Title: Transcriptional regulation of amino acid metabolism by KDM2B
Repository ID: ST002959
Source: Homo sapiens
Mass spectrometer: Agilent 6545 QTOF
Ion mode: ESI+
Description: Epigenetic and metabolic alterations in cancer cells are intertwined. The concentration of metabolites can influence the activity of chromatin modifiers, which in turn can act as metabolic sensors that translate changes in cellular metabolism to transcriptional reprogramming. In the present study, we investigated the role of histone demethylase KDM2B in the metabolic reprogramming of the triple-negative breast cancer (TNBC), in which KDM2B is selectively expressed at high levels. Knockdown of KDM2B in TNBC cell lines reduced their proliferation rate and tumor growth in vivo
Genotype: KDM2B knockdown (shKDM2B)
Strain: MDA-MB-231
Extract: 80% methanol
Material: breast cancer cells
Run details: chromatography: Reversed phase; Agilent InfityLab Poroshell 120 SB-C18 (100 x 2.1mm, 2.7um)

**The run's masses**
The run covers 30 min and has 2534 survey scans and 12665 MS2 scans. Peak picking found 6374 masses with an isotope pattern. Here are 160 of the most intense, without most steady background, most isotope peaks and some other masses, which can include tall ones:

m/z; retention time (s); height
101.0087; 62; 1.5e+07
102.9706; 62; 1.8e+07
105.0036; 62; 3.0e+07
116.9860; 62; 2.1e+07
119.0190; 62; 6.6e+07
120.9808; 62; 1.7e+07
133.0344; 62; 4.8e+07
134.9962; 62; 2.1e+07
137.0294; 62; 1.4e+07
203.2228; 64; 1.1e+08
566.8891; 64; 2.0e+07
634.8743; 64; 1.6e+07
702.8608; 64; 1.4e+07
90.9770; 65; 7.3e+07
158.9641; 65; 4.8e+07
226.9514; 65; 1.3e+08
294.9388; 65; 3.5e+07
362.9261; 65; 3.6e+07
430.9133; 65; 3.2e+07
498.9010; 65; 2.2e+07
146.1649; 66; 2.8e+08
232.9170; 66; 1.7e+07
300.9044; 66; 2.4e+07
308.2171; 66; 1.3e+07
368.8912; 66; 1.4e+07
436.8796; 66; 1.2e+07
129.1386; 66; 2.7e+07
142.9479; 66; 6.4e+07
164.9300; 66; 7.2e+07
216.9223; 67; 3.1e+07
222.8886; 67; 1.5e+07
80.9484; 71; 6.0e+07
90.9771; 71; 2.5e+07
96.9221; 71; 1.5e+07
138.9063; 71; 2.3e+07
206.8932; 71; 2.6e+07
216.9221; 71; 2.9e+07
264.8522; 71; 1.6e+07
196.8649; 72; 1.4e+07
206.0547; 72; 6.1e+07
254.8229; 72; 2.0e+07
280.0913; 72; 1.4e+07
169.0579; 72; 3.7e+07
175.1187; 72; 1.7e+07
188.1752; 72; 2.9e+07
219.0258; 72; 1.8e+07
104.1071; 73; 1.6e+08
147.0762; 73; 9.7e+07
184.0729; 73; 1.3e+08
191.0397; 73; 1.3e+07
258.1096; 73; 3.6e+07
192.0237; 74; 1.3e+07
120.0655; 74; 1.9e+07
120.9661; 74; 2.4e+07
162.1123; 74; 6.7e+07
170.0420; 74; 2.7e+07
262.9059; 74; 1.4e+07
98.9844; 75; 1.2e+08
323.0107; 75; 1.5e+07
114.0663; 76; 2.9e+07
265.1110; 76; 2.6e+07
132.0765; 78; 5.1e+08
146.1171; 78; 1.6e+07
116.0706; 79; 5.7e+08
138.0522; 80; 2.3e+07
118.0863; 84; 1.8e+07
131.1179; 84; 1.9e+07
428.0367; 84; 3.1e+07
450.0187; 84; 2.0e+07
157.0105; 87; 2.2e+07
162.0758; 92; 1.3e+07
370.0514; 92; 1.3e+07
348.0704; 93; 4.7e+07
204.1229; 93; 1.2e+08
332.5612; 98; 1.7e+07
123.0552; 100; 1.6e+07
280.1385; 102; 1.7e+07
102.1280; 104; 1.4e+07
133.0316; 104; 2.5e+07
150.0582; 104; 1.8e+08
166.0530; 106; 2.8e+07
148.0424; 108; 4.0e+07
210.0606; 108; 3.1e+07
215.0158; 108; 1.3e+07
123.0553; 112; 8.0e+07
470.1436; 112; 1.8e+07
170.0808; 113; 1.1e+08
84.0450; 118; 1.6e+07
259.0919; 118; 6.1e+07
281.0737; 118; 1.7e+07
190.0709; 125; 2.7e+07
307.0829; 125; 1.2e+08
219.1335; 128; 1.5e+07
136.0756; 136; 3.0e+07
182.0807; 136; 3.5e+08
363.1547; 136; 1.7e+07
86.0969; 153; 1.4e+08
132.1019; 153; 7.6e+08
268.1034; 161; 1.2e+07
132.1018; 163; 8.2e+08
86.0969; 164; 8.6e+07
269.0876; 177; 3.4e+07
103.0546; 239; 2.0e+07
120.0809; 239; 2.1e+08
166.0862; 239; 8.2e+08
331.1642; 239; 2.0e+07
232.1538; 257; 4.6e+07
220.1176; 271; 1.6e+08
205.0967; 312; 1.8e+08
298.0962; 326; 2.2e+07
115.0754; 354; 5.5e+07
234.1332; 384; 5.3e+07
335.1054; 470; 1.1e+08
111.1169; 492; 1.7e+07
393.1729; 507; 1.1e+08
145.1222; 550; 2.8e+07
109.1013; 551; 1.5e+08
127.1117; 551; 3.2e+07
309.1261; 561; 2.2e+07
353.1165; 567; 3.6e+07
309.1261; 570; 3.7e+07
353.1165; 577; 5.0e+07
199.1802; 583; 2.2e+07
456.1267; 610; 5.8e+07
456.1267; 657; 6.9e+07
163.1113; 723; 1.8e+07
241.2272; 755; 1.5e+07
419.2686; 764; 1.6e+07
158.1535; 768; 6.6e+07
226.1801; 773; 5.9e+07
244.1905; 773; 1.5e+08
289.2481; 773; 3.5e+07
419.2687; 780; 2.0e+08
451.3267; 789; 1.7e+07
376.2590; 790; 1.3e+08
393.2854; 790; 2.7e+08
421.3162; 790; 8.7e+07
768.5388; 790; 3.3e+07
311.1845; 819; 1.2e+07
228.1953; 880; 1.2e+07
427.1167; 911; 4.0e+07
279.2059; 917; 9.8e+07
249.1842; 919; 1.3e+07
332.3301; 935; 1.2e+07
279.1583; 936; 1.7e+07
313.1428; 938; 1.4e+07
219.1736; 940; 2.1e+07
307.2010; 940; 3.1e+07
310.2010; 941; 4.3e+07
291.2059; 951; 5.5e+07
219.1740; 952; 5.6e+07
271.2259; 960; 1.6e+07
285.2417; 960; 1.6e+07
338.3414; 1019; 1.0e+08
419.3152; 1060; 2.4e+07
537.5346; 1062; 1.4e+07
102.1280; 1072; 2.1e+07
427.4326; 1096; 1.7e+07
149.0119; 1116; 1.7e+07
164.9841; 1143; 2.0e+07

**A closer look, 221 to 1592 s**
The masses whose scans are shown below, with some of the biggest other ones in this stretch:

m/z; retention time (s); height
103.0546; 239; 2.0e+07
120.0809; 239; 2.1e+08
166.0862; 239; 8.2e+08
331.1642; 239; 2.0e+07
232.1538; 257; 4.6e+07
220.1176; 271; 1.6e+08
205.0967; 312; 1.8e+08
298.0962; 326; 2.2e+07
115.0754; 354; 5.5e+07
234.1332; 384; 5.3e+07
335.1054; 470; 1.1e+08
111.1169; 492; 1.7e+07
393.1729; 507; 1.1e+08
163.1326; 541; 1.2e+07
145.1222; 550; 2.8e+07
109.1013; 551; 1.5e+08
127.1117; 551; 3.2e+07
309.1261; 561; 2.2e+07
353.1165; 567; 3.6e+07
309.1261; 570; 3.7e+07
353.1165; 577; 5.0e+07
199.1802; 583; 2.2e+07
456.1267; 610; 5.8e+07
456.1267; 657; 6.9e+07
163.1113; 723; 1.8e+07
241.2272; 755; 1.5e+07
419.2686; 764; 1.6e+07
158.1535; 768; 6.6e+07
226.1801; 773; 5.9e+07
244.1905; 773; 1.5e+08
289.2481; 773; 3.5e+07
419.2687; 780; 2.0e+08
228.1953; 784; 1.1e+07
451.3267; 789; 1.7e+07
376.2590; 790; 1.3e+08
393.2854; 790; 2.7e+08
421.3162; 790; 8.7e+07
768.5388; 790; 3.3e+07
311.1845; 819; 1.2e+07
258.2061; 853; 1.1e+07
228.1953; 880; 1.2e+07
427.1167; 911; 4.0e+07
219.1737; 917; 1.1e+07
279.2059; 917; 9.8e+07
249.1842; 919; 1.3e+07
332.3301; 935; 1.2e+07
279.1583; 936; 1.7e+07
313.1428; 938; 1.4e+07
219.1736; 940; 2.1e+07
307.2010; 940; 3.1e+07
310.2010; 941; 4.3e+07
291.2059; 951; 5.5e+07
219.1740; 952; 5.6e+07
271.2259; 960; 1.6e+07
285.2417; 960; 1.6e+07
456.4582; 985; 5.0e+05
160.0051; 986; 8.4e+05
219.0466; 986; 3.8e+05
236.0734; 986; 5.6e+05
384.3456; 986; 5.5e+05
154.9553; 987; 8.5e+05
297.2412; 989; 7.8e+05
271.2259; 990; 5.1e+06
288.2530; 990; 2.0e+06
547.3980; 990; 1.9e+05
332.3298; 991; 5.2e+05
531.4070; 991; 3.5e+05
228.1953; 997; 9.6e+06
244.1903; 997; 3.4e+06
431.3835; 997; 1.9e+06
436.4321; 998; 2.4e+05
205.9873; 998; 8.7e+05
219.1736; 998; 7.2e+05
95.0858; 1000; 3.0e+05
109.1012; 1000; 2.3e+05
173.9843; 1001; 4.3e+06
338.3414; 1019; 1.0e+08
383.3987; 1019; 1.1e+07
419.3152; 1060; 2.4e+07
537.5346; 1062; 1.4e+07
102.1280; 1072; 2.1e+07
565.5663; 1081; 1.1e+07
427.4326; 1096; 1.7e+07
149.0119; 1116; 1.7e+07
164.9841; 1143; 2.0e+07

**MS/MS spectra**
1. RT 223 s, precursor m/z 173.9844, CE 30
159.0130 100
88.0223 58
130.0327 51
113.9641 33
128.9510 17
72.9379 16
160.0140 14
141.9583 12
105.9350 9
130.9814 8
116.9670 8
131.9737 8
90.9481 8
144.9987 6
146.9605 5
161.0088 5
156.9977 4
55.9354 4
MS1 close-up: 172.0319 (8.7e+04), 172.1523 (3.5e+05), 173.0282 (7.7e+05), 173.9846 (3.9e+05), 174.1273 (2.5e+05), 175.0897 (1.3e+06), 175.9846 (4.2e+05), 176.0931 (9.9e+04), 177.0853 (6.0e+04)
Likely inorganic or metal-containing ion. Estimated probability 0.80.

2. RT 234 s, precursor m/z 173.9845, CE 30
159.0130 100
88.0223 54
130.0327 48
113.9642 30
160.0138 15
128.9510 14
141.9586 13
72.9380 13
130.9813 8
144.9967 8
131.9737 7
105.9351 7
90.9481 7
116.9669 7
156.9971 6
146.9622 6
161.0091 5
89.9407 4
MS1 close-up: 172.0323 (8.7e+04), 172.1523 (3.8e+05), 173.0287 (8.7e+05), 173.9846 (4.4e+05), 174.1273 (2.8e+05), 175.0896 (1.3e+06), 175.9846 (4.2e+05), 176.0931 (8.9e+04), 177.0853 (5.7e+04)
Likely inorganic or metal-containing ion. Estimated probability 0.80.

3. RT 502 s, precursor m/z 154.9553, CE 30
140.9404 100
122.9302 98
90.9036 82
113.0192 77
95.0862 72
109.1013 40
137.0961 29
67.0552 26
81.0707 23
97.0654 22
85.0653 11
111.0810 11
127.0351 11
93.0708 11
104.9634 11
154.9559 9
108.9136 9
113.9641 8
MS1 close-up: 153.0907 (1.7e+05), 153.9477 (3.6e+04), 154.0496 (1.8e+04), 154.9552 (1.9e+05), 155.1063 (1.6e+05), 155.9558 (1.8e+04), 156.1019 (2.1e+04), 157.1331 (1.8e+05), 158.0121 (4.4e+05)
Reads as iron adduct ion (FeC2H8O2Cl+). Estimated probability 0.85.

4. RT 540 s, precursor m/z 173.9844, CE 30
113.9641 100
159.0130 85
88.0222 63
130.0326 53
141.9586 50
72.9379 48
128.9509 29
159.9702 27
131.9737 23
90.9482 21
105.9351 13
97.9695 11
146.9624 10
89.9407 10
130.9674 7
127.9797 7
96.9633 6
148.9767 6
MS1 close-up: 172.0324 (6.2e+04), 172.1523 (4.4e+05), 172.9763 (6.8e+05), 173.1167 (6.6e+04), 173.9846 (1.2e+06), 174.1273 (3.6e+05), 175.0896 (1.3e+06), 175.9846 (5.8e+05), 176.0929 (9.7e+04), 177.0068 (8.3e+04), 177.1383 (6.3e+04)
Likely inorganic or metal-containing ion. Estimated probability 0.80.

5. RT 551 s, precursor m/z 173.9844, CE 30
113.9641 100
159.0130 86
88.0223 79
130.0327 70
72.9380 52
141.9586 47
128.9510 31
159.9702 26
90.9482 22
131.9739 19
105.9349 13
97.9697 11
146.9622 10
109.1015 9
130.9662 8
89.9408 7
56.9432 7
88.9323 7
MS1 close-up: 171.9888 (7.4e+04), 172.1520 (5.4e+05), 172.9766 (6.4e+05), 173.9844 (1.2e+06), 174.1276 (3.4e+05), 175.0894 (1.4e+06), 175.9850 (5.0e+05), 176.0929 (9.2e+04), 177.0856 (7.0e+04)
Likely inorganic or metal-containing ion. Estimated probability 0.80.

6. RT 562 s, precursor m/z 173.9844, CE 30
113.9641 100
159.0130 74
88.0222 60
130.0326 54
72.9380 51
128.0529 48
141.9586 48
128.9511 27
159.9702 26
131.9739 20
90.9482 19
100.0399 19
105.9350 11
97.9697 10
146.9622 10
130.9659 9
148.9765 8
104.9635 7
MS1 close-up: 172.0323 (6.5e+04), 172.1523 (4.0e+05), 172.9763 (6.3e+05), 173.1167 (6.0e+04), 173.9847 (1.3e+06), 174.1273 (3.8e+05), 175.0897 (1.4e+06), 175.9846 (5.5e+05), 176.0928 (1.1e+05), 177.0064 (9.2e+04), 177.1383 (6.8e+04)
Likely inorganic or metal-containing ion. Estimated probability 0.80.

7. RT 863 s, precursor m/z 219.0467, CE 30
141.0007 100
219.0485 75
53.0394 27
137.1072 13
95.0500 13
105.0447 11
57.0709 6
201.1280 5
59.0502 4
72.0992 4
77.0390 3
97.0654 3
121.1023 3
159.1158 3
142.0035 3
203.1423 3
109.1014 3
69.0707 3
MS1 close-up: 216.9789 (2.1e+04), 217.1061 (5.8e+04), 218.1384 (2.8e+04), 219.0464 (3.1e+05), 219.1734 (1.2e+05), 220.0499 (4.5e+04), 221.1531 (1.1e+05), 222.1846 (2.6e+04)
[M+H]+ of C12H10O2S: Diphenylsulfone, O=S(=O)(c1ccccc1)c1ccccc1. Estimated probability 0.92. Likely class: Benzene and substituted derivatives.
Ranked candidates for C12H10O2S [M+H]+: Diphenylsulfone, O=S(=O)(c1ccccc1)c1ccccc1, p=0.92 | not listed, p=0.08
Annotated peaks: 53.0394 C4H5+ | 95.0500 C6H7O+ | 141.0007 C6H5O2S+ (piece *S(=O)(=O)c1ccccc1) | 219.0485 precursor

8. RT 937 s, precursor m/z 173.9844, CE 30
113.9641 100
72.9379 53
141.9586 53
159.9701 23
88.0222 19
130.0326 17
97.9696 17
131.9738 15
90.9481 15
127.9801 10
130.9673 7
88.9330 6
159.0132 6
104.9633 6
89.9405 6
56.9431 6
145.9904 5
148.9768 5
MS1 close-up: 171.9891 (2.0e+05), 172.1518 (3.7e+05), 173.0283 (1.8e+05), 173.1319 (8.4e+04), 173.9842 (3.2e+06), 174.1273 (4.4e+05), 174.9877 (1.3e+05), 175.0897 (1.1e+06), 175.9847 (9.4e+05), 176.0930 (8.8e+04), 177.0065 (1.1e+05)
Likely inorganic or metal-containing ion. Estimated probability 0.80.

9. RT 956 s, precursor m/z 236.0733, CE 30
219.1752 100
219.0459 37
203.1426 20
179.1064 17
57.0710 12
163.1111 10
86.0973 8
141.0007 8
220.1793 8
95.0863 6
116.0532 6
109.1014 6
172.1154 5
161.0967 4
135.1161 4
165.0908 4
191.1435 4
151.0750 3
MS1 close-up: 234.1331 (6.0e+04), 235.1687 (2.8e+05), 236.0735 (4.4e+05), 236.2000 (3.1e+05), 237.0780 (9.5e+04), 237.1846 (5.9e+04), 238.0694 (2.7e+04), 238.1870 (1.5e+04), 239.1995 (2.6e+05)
This mass peaks at the same time as that of scan 7, and the two masses fit one molecule, C12H10O2S, as [M+H]+ there and [M+NH4]+ here. That would make the ion C12H14NO2S+.

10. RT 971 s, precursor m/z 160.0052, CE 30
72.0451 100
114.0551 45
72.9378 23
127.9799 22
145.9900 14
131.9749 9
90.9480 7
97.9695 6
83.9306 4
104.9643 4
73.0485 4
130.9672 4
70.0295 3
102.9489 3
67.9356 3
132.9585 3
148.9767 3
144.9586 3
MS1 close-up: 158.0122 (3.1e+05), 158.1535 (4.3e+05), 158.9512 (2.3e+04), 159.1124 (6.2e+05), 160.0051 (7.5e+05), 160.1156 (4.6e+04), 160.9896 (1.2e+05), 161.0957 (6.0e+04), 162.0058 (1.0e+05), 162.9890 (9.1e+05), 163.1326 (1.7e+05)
Likely inorganic or metal-containing ion. Estimated probability 0.80.

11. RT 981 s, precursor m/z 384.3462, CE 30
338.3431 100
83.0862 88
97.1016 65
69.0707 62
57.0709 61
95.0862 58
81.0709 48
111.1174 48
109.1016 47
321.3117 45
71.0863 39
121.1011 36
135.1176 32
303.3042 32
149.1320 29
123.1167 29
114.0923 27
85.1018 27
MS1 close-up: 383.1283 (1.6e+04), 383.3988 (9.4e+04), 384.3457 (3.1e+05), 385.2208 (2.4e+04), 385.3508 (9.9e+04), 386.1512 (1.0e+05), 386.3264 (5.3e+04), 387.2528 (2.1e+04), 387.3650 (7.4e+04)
Ion C23H46NO3+, likely [M+H]+ of C23H45NO3; structure open. Estimated probability 0.95.
Annotated peaks: 57.0709 C4H9+ | 69.0707 C5H9+ | 71.0863 C5H11+ | 81.0709 C6H9+ | 83.0862 C6H11+ | 85.1018 C6H13+ | 95.0862 C7H11+ | 97.1016 C7H13+ | 109.1016 C8H13+ | 111.1174 C8H15+ | 114.0923 C6H12NO+ | 121.1011 C9H13+ | 123.1167 C9H15+ | 135.1176 C10H15+ | 338.3431 C22H44NO+ (CH2O2 lost)

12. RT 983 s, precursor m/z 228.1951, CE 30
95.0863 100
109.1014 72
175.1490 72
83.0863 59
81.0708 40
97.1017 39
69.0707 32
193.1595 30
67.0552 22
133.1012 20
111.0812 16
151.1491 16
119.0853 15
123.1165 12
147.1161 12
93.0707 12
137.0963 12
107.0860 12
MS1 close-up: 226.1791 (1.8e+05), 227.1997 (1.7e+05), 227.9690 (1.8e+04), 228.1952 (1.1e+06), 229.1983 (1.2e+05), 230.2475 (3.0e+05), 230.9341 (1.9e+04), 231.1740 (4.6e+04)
Ion formula C13H26NO2+; adduct and structure open. Estimated probability 1.00.
Annotated peaks: 67.0552 C5H7+ | 69.0707 C5H9+ | 81.0708 C6H9+ | 83.0863 C6H11+ | 93.0707 C7H9+ | 95.0863 C7H11+ | 97.1017 C7H13+ | 107.0860 C8H11+ | 109.1014 C8H13+ | 111.0812 C7H11O+ | 119.0853 C9H11+ | 123.1165 C9H15+ | 133.1012 C10H13+ | 151.1491 C11H19+ (C2H7NO2 lost) | 175.1490 C13H19+ (2 H2O + NH3 lost) | 193.1595 C13H21O+ (H2O + NH3 lost)

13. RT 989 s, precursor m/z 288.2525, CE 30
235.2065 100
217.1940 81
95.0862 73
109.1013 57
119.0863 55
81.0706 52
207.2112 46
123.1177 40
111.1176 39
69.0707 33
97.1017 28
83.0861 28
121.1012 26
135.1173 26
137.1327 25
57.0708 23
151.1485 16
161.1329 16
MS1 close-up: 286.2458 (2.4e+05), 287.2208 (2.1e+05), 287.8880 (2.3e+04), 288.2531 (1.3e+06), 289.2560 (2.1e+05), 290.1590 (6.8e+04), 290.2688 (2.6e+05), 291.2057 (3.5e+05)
Ion C16H34NO3+, likely [M+NH4]+ of C16H30O3; structure open. Estimated probability 0.97.
Annotated peaks: 57.0708 C4H9+ | 69.0707 C5H9+ | 81.0706 C6H9+ | 83.0861 C6H11+ | 95.0862 C7H11+ | 97.1017 C7H13+ | 109.1013 C8H13+ | 111.1176 C8H15+ | 119.0863 C9H11+ | 121.1012 C9H13+ | 123.1177 C9H15+ | 135.1173 C10H15+ | 137.1327 C10H17+ | 151.1485 C11H19+ | 207.2112 C15H27+ | 235.2065 C16H27O+ (2 H2O + NH3 lost)

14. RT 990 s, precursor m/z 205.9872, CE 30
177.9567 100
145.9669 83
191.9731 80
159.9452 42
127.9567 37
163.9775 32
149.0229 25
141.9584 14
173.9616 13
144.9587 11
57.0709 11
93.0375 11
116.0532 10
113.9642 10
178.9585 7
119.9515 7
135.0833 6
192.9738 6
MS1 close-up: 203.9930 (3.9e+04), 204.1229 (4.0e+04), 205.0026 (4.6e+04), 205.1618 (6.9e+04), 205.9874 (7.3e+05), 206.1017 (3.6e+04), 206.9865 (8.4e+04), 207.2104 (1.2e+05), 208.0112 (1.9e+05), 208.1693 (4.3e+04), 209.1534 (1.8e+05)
Likely inorganic or metal-containing ion. Estimated probability 0.80.

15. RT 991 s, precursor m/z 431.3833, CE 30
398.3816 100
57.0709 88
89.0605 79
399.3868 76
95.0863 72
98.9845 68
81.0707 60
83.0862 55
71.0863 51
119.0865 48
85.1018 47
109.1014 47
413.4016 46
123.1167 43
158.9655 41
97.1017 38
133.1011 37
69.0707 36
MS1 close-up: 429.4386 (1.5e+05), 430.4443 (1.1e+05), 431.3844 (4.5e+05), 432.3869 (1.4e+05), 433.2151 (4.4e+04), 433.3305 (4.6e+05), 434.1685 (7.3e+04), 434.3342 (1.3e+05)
By mass alone: 133.1011 C10H13+, 109.1014 C8H13+, 97.1017 C7H13+, 95.0863 C7H11+, 89.0605 C4H9O2+, 85.1018 C6H13+, 83.0862 C6H11+, 81.0707 C6H9+, 71.0863 C5H11+.

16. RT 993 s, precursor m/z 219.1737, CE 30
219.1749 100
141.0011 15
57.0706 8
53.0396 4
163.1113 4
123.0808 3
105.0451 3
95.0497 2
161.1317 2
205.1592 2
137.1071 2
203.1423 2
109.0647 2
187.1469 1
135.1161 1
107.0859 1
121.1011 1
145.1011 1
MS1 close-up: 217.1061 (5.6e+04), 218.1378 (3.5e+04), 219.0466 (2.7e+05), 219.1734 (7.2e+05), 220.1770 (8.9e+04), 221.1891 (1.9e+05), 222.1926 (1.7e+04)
Ion formula probably C15H23O+. May be an in-source fragment.

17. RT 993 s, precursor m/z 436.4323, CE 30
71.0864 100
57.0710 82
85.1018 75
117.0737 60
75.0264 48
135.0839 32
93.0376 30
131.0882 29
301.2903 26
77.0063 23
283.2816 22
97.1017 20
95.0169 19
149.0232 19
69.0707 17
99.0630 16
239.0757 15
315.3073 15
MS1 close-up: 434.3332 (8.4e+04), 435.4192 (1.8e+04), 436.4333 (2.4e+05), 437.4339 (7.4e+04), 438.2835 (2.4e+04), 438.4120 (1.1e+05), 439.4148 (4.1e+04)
By mass alone: 97.1017 C7H13+, 85.1018 C6H13+.

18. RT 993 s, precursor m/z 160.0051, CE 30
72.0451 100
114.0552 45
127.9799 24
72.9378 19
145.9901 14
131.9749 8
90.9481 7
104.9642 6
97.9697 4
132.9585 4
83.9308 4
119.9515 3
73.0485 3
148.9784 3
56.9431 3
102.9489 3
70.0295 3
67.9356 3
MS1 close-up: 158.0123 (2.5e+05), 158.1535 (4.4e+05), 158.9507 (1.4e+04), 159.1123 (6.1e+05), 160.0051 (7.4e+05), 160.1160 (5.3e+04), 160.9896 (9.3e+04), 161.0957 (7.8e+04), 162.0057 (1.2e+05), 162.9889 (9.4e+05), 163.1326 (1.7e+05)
Likely inorganic or metal-containing ion. Estimated probability 0.80.

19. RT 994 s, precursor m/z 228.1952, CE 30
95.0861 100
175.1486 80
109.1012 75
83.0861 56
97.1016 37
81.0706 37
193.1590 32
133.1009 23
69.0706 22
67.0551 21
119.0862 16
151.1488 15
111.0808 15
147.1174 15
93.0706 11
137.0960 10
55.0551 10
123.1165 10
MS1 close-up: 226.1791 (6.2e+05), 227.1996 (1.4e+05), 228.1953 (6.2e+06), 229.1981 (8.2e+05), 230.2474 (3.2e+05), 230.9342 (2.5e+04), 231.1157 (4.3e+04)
Ion formula C13H26NO2+; adduct and structure open. Estimated probability 1.00.
Annotated peaks: 55.0551 C4H7+ | 67.0551 C5H7+ | 69.0706 C5H9+ | 81.0706 C6H9+ | 83.0861 C6H11+ | 93.0706 C7H9+ | 95.0861 C7H11+ | 97.1016 C7H13+ | 109.1012 C8H13+ | 111.0808 C7H11O+ | 119.0862 C9H11+ | 123.1165 C9H15+ | 133.1009 C10H13+ | 147.1174 C11H15+ | 151.1488 C11H19+ (C2H7NO2 lost) | 175.1486 C13H19+ (2 H2O + NH3 lost) | 193.1590 C13H21O+ (H2O + NH3 lost)

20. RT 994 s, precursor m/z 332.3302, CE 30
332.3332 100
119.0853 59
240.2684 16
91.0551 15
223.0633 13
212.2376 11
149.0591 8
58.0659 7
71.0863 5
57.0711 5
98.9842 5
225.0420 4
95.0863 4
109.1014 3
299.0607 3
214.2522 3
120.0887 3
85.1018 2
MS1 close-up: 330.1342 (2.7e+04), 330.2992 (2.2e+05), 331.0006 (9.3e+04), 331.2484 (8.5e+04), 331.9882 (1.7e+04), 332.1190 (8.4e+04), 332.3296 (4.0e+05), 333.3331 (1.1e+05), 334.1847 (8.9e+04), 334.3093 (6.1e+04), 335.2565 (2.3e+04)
Ion formula probably C23H42N+. A better scan would help confirm this. Estimated probability 0.84.
Ranked candidates for C23H42N [M]+: Benzyl-dimethyl-tetradecylammonium, CCCCCCCCCCCCCC[N+](C)(C)Cc1ccccc1, p=0.08 | (4-ethylphenyl)methyl-dimethyl-(2-methylundecyl)azanium, CCCCCCCCCC(C)C[N+](C)(C)Cc1ccc(CC)cc1, p=0.03 | not listed, p=0.89
Annotated peaks: 57.0711 C4H9+ | 58.0659 C3H8N+ | 71.0863 C5H11+ | 85.1018 C6H13+ | 91.0551 C7H7+ | 95.0863 C7H11+ | 109.1014 C8H13+ | 119.0853 C9H11+ | 212.2376 C14H30N+ | 332.3332 precursor

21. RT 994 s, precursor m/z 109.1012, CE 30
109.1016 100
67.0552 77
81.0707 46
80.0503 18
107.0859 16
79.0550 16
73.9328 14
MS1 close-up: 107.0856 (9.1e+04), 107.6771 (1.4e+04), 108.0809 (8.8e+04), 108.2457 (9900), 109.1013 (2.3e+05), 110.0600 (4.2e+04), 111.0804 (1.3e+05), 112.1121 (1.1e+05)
Ion formula C8H13+; adduct and structure open. May be an in-source fragment. Estimated probability 1.00.
Annotated peaks: 67.0552 C5H7+ (C3H6 lost) | 79.0550 C6H7+ (C2H6 lost) | 81.0707 C6H9+ (C2H4 lost) | 109.1016 precursor

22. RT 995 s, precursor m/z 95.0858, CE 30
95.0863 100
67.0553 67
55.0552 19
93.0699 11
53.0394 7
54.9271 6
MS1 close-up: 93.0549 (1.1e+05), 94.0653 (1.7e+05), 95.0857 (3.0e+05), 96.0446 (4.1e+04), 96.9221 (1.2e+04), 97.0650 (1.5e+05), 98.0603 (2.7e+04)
Ion formula C7H11+; adduct and structure open. Estimated probability 1.00.
Annotated peaks: 53.0394 C4H5+ (C3H6 lost) | 55.0552 C4H7+ (C3H4 lost) | 67.0553 C5H7+ (C2H4 lost) | 95.0863 precursor

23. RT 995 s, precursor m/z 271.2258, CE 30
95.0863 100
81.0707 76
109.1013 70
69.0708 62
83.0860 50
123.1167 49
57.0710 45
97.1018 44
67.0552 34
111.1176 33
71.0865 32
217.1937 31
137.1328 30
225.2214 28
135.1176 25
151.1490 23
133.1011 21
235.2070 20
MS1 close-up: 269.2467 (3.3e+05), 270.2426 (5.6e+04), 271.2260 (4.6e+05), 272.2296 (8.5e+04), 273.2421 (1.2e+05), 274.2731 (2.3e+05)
Appears at about the same time as scan 13, and together they fit one molecule, C16H30O3, as [M+NH4]+ there and [M+H]+ here. The ion is then C16H31O3+.
Annotated peaks: 57.0710 C4H9+ | 67.0552 C5H7+ | 69.0708 C5H9+ | 71.0865 C5H11+ | 81.0707 C6H9+ | 83.0860 C6H11+ | 95.0863 C7H11+ | 97.1018 C7H13+ | 109.1013 C8H13+ | 111.1176 C8H15+ | 123.1167 C9H15+ | 133.1011 C10H13+ | 135.1176 C10H15+ | 137.1328 C10H17+ | 235.2070 C16H27O+ (2 H2O lost)

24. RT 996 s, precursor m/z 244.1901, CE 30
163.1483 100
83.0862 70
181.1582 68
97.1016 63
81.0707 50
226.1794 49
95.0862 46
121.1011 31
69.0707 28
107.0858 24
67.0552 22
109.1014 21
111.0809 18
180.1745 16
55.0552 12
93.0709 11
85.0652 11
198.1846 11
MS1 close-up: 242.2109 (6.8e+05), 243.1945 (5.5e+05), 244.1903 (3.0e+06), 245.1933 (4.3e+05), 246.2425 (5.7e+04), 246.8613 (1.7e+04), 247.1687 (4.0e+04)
Ion C13H26NO3+, likely [M+H]+ of C13H25NO3; structure open. Estimated probability 0.92.
Ranked candidates for C13H25NO3 [M+H]+: 13-amino-13-oxotridecanoic acid, NC(=O)CCCCCCCCCCCC(=O)O (in silico), p=0.13 | not listed, p=0.87
Annotated peaks: 55.0552 C4H7+ | 67.0552 C5H7+ | 69.0707 C5H9+ | 81.0707 C6H9+ | 83.0862 C6H11+ | 85.0652 C5H9O+ | 93.0709 C7H9+ | 95.0862 C7H11+ | 97.1016 C7H13+ | 107.0858 C8H11+ | 109.1014 C8H13+ | 111.0809 C7H11O+ | 121.1011 C9H13+ | 163.1483 C12H19+ | 180.1745 C12H22N+ (CH2O2 + H2O lost)

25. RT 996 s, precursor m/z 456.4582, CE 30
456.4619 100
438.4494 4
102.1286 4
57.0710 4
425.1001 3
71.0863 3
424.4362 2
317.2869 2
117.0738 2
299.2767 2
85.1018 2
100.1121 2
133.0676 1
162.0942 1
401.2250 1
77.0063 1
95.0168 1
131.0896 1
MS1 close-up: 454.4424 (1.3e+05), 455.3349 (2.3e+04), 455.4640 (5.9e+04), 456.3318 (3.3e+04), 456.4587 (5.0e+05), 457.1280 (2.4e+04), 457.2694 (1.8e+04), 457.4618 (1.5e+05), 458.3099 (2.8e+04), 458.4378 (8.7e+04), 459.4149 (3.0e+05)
Neutral losses: H2O to 438.4494. By mass alone: 102.1286 C6H16N+, 100.1121 C6H14N+, 85.1018 C6H13+, 71.0863 C5H11+.

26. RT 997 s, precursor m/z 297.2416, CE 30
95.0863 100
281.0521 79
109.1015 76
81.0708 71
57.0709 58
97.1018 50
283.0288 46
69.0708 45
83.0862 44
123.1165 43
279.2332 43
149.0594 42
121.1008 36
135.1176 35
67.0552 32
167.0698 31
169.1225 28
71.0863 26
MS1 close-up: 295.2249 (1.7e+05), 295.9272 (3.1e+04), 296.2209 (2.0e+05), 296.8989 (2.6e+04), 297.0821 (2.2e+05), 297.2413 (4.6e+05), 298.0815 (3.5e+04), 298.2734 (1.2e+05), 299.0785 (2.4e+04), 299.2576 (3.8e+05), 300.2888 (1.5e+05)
Ion formula C18H33O3+; adduct and structure open. Estimated probability 1.00.
Annotated peaks: 57.0709 C4H9+ | 67.0552 C5H7+ | 69.0708 C5H9+ | 71.0863 C5H11+ | 81.0708 C6H9+ | 83.0862 C6H11+ | 95.0863 C7H11+ | 97.1018 C7H13+ | 109.1015 C8H13+ | 121.1008 C9H13+ | 123.1165 C9H15+ | 135.1176 C10H15+ | 169.1225 C10H17O2+ | 279.2332 C18H31O2+ (H2O lost)

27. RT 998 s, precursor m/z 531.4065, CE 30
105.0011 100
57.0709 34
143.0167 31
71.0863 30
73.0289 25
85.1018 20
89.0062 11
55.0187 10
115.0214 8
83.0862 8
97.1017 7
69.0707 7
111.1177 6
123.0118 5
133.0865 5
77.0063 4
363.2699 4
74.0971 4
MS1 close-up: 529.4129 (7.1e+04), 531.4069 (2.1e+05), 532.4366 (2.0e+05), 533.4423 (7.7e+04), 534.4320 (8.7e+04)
Ion C30H59O5S+, likely [M+H]+ of C30H58O5S; structure open. Estimated probability 0.96. Likely class: Carboxylic acids and derivatives.
Annotated peaks: 55.0187 C3H3O+ | 57.0709 C4H9+ | 69.0707 C5H9+ | 71.0863 C5H11+ | 73.0289 C3H5O2+ | 77.0063 C2H5OS+ | 83.0862 C6H11+ | 85.1018 C6H13+ | 89.0062 C3H5OS+ | 97.1017 C7H13+ | 105.0011 C3H5O2S+ | 111.1177 C8H15+ | 115.0214 C5H7OS+ | 123.0118 C3H7O3S+ | 143.0167 C6H7O2S+

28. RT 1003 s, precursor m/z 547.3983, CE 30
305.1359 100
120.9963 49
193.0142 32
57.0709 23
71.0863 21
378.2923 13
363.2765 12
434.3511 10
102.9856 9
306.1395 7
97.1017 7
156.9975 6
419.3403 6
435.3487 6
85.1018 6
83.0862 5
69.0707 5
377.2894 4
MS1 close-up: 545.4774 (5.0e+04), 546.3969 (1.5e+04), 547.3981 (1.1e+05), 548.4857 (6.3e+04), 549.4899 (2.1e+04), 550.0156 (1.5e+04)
Ion C33H55O6+, likely [M+H]+ of C33H54O6; structure open.

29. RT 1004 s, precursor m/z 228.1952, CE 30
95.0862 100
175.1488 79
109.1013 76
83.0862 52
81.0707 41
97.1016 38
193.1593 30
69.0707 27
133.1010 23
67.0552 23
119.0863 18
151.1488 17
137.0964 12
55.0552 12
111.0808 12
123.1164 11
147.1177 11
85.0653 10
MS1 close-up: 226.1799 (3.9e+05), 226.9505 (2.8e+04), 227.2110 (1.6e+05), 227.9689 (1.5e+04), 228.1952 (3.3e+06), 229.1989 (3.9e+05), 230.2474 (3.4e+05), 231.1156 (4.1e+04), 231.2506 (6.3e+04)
Ion formula C13H26NO2+; adduct and structure open. Estimated probability 1.00. Likely class: Fatty Acyls.
Annotated peaks: 55.0552 C4H7+ | 67.0552 C5H7+ | 69.0707 C5H9+ | 81.0707 C6H9+ | 83.0862 C6H11+ | 85.0653 C5H9O+ | 95.0862 C7H11+ | 97.1016 C7H13+ | 109.1013 C8H13+ | 111.0808 C7H11O+ | 119.0863 C9H11+ | 123.1164 C9H15+ | 133.1010 C10H13+ | 147.1177 C11H15+ | 151.1488 C11H19+ (C2H7NO2 lost) | 175.1488 C13H19+ (2 H2O + NH3 lost) | 193.1593 C13H21O+ (H2O + NH3 lost)

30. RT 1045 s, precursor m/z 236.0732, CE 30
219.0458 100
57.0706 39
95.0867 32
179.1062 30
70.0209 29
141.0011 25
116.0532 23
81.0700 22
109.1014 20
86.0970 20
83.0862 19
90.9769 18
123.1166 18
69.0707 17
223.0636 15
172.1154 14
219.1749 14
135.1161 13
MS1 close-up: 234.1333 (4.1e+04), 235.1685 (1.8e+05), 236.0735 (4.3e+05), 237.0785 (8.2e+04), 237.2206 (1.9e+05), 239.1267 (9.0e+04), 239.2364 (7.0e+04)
This mass peaks at the same time as that of scan 7, and the two masses fit one molecule, C12H10O2S, as [M+H]+ there and [M+NH4]+ here. So this ion is probably C12H14NO2S+.

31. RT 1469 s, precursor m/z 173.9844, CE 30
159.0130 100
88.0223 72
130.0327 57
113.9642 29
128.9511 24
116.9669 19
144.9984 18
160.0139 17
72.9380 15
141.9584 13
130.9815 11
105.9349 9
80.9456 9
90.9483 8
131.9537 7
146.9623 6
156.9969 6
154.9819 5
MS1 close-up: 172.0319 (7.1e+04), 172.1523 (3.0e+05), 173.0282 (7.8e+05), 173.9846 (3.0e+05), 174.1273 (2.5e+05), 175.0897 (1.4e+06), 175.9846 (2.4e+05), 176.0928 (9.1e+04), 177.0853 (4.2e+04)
Likely inorganic or metal-containing ion. A better scan would help confirm this. Estimated probability 0.78.

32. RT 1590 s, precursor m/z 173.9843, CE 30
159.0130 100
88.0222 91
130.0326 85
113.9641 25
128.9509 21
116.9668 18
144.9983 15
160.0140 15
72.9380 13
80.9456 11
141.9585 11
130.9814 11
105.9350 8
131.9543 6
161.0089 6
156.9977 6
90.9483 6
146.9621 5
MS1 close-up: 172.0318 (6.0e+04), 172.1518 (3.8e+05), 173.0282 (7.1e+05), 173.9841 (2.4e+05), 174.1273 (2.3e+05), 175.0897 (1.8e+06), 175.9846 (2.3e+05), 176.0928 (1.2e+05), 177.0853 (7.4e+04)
Likely inorganic or metal-containing ion. A better scan would help confirm this. Estimated probability 0.78.

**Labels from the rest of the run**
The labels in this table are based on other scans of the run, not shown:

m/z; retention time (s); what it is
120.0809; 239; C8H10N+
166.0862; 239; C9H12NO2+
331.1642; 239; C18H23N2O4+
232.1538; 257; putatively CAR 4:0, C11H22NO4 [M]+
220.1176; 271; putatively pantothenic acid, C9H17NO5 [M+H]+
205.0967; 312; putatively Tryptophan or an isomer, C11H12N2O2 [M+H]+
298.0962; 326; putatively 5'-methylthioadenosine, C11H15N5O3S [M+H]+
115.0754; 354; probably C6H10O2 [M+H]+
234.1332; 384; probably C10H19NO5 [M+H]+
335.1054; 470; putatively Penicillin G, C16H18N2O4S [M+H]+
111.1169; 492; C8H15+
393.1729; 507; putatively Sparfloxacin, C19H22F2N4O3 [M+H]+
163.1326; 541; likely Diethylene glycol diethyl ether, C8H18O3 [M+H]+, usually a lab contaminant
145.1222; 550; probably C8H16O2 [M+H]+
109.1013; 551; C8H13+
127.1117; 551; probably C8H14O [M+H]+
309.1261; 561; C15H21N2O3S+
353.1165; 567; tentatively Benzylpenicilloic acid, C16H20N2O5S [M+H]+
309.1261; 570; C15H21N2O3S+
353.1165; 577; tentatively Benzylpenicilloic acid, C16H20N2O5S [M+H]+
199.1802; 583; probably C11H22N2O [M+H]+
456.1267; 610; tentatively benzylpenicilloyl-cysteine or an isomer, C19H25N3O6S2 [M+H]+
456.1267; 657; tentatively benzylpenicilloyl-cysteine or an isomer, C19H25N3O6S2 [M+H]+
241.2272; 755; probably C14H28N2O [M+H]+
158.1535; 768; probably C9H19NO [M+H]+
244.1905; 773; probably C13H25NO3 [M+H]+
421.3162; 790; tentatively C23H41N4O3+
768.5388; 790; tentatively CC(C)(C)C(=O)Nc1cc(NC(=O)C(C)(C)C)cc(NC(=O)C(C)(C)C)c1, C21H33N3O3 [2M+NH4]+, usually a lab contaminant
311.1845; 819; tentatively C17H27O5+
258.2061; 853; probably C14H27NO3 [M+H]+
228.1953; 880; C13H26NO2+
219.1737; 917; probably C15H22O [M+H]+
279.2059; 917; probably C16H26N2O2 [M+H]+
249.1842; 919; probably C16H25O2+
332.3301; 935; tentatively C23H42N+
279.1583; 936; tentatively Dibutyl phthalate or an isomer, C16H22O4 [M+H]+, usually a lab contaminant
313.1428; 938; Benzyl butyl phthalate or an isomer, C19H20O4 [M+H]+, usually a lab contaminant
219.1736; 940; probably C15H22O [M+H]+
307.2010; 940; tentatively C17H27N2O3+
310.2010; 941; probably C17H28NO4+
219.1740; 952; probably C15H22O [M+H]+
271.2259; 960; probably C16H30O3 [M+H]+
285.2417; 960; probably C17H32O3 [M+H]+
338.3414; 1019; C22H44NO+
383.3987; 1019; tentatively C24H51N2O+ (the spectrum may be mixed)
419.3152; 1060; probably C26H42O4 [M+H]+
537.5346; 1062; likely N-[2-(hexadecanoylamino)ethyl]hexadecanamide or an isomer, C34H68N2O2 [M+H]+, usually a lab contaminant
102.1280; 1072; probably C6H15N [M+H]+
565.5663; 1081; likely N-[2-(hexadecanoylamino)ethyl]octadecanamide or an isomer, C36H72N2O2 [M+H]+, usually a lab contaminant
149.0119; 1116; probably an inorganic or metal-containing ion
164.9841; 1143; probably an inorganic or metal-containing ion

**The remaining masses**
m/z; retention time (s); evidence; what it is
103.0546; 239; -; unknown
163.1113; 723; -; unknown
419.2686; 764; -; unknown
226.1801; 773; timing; probably [M+H-H2O]+ of the molecule that gives 244.1905 (C13H25NO3)
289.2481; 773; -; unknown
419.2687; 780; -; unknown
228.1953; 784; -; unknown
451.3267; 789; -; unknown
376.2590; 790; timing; probably [M+H]+ of the molecule that gives 768.5388 (C21H33N3O3), usually a lab contaminant
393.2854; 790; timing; probably [M+NH4]+ of the molecule that gives 768.5388 (C21H33N3O3), usually a lab contaminant
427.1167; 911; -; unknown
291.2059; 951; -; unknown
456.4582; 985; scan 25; unknown
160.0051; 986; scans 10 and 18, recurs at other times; probably an inorganic or metal-containing ion (perhaps background, or a peak's tail)
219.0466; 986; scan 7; Diphenylsulfone, C12H10O2S [M+H]+, usually a lab contaminant
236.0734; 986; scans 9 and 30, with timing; probably [M+NH4]+ of the molecule that gives 219.0466 (Diphenylsulfone), usually a lab contaminant
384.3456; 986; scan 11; probably C23H45NO3 [M+H]+
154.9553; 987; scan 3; probably an iron adduct ion
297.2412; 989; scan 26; C18H33O3+
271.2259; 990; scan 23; probably C16H30O3 [M+H]+
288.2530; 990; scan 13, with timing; probably [M+NH4]+ of the molecule that gives 271.2259 (C16H30O3)
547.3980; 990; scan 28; probably C33H54O6 [M+H]+
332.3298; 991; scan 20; tentatively C23H42N+
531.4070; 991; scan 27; probably C30H58O5S [M+H]+
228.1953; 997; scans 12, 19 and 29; C13H26NO2+
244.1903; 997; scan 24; probably C13H25NO3 [M+H]+
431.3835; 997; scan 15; unknown
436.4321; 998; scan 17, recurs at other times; unknown (perhaps background, or a peak's tail)
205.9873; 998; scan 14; probably an inorganic or metal-containing ion
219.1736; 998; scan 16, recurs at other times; tentatively C15H23O+ (perhaps background, or a peak's tail)
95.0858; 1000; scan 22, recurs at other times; C7H11+ (perhaps background, or a peak's tail)
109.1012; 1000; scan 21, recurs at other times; C8H13+ (perhaps background, or a peak's tail)
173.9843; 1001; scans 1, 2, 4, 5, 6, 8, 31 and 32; probably an inorganic or metal-containing ion
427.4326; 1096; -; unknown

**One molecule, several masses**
- At 773 s, 2 masses probably come from one molecule, C13H25NO3: 244.1905 [M+H]+ and 226.1801 [M+H-H2O]+.
- At 790 s, 3 masses probably come from one molecule, tentatively CC(C)(C)C(=O)Nc1cc(NC(=O)C(C)(C)C)cc(NC(=O)C(C)(C)C)c1 (C21H33N3O3), usually a lab contaminant: 768.5388 [2M+NH4]+, 376.2590 [M+H]+ and 393.2854 [M+NH4]+.
- At 986 s, 2 masses probably come from one molecule, Diphenylsulfone (C12H10O2S), usually a lab contaminant: 219.0466 [M+H]+ and 236.0734 [M+NH4]+.
- At 990 s, 2 masses probably come from one molecule, C16H30O3: 271.2259 [M+H]+ and 288.2530 [M+NH4]+.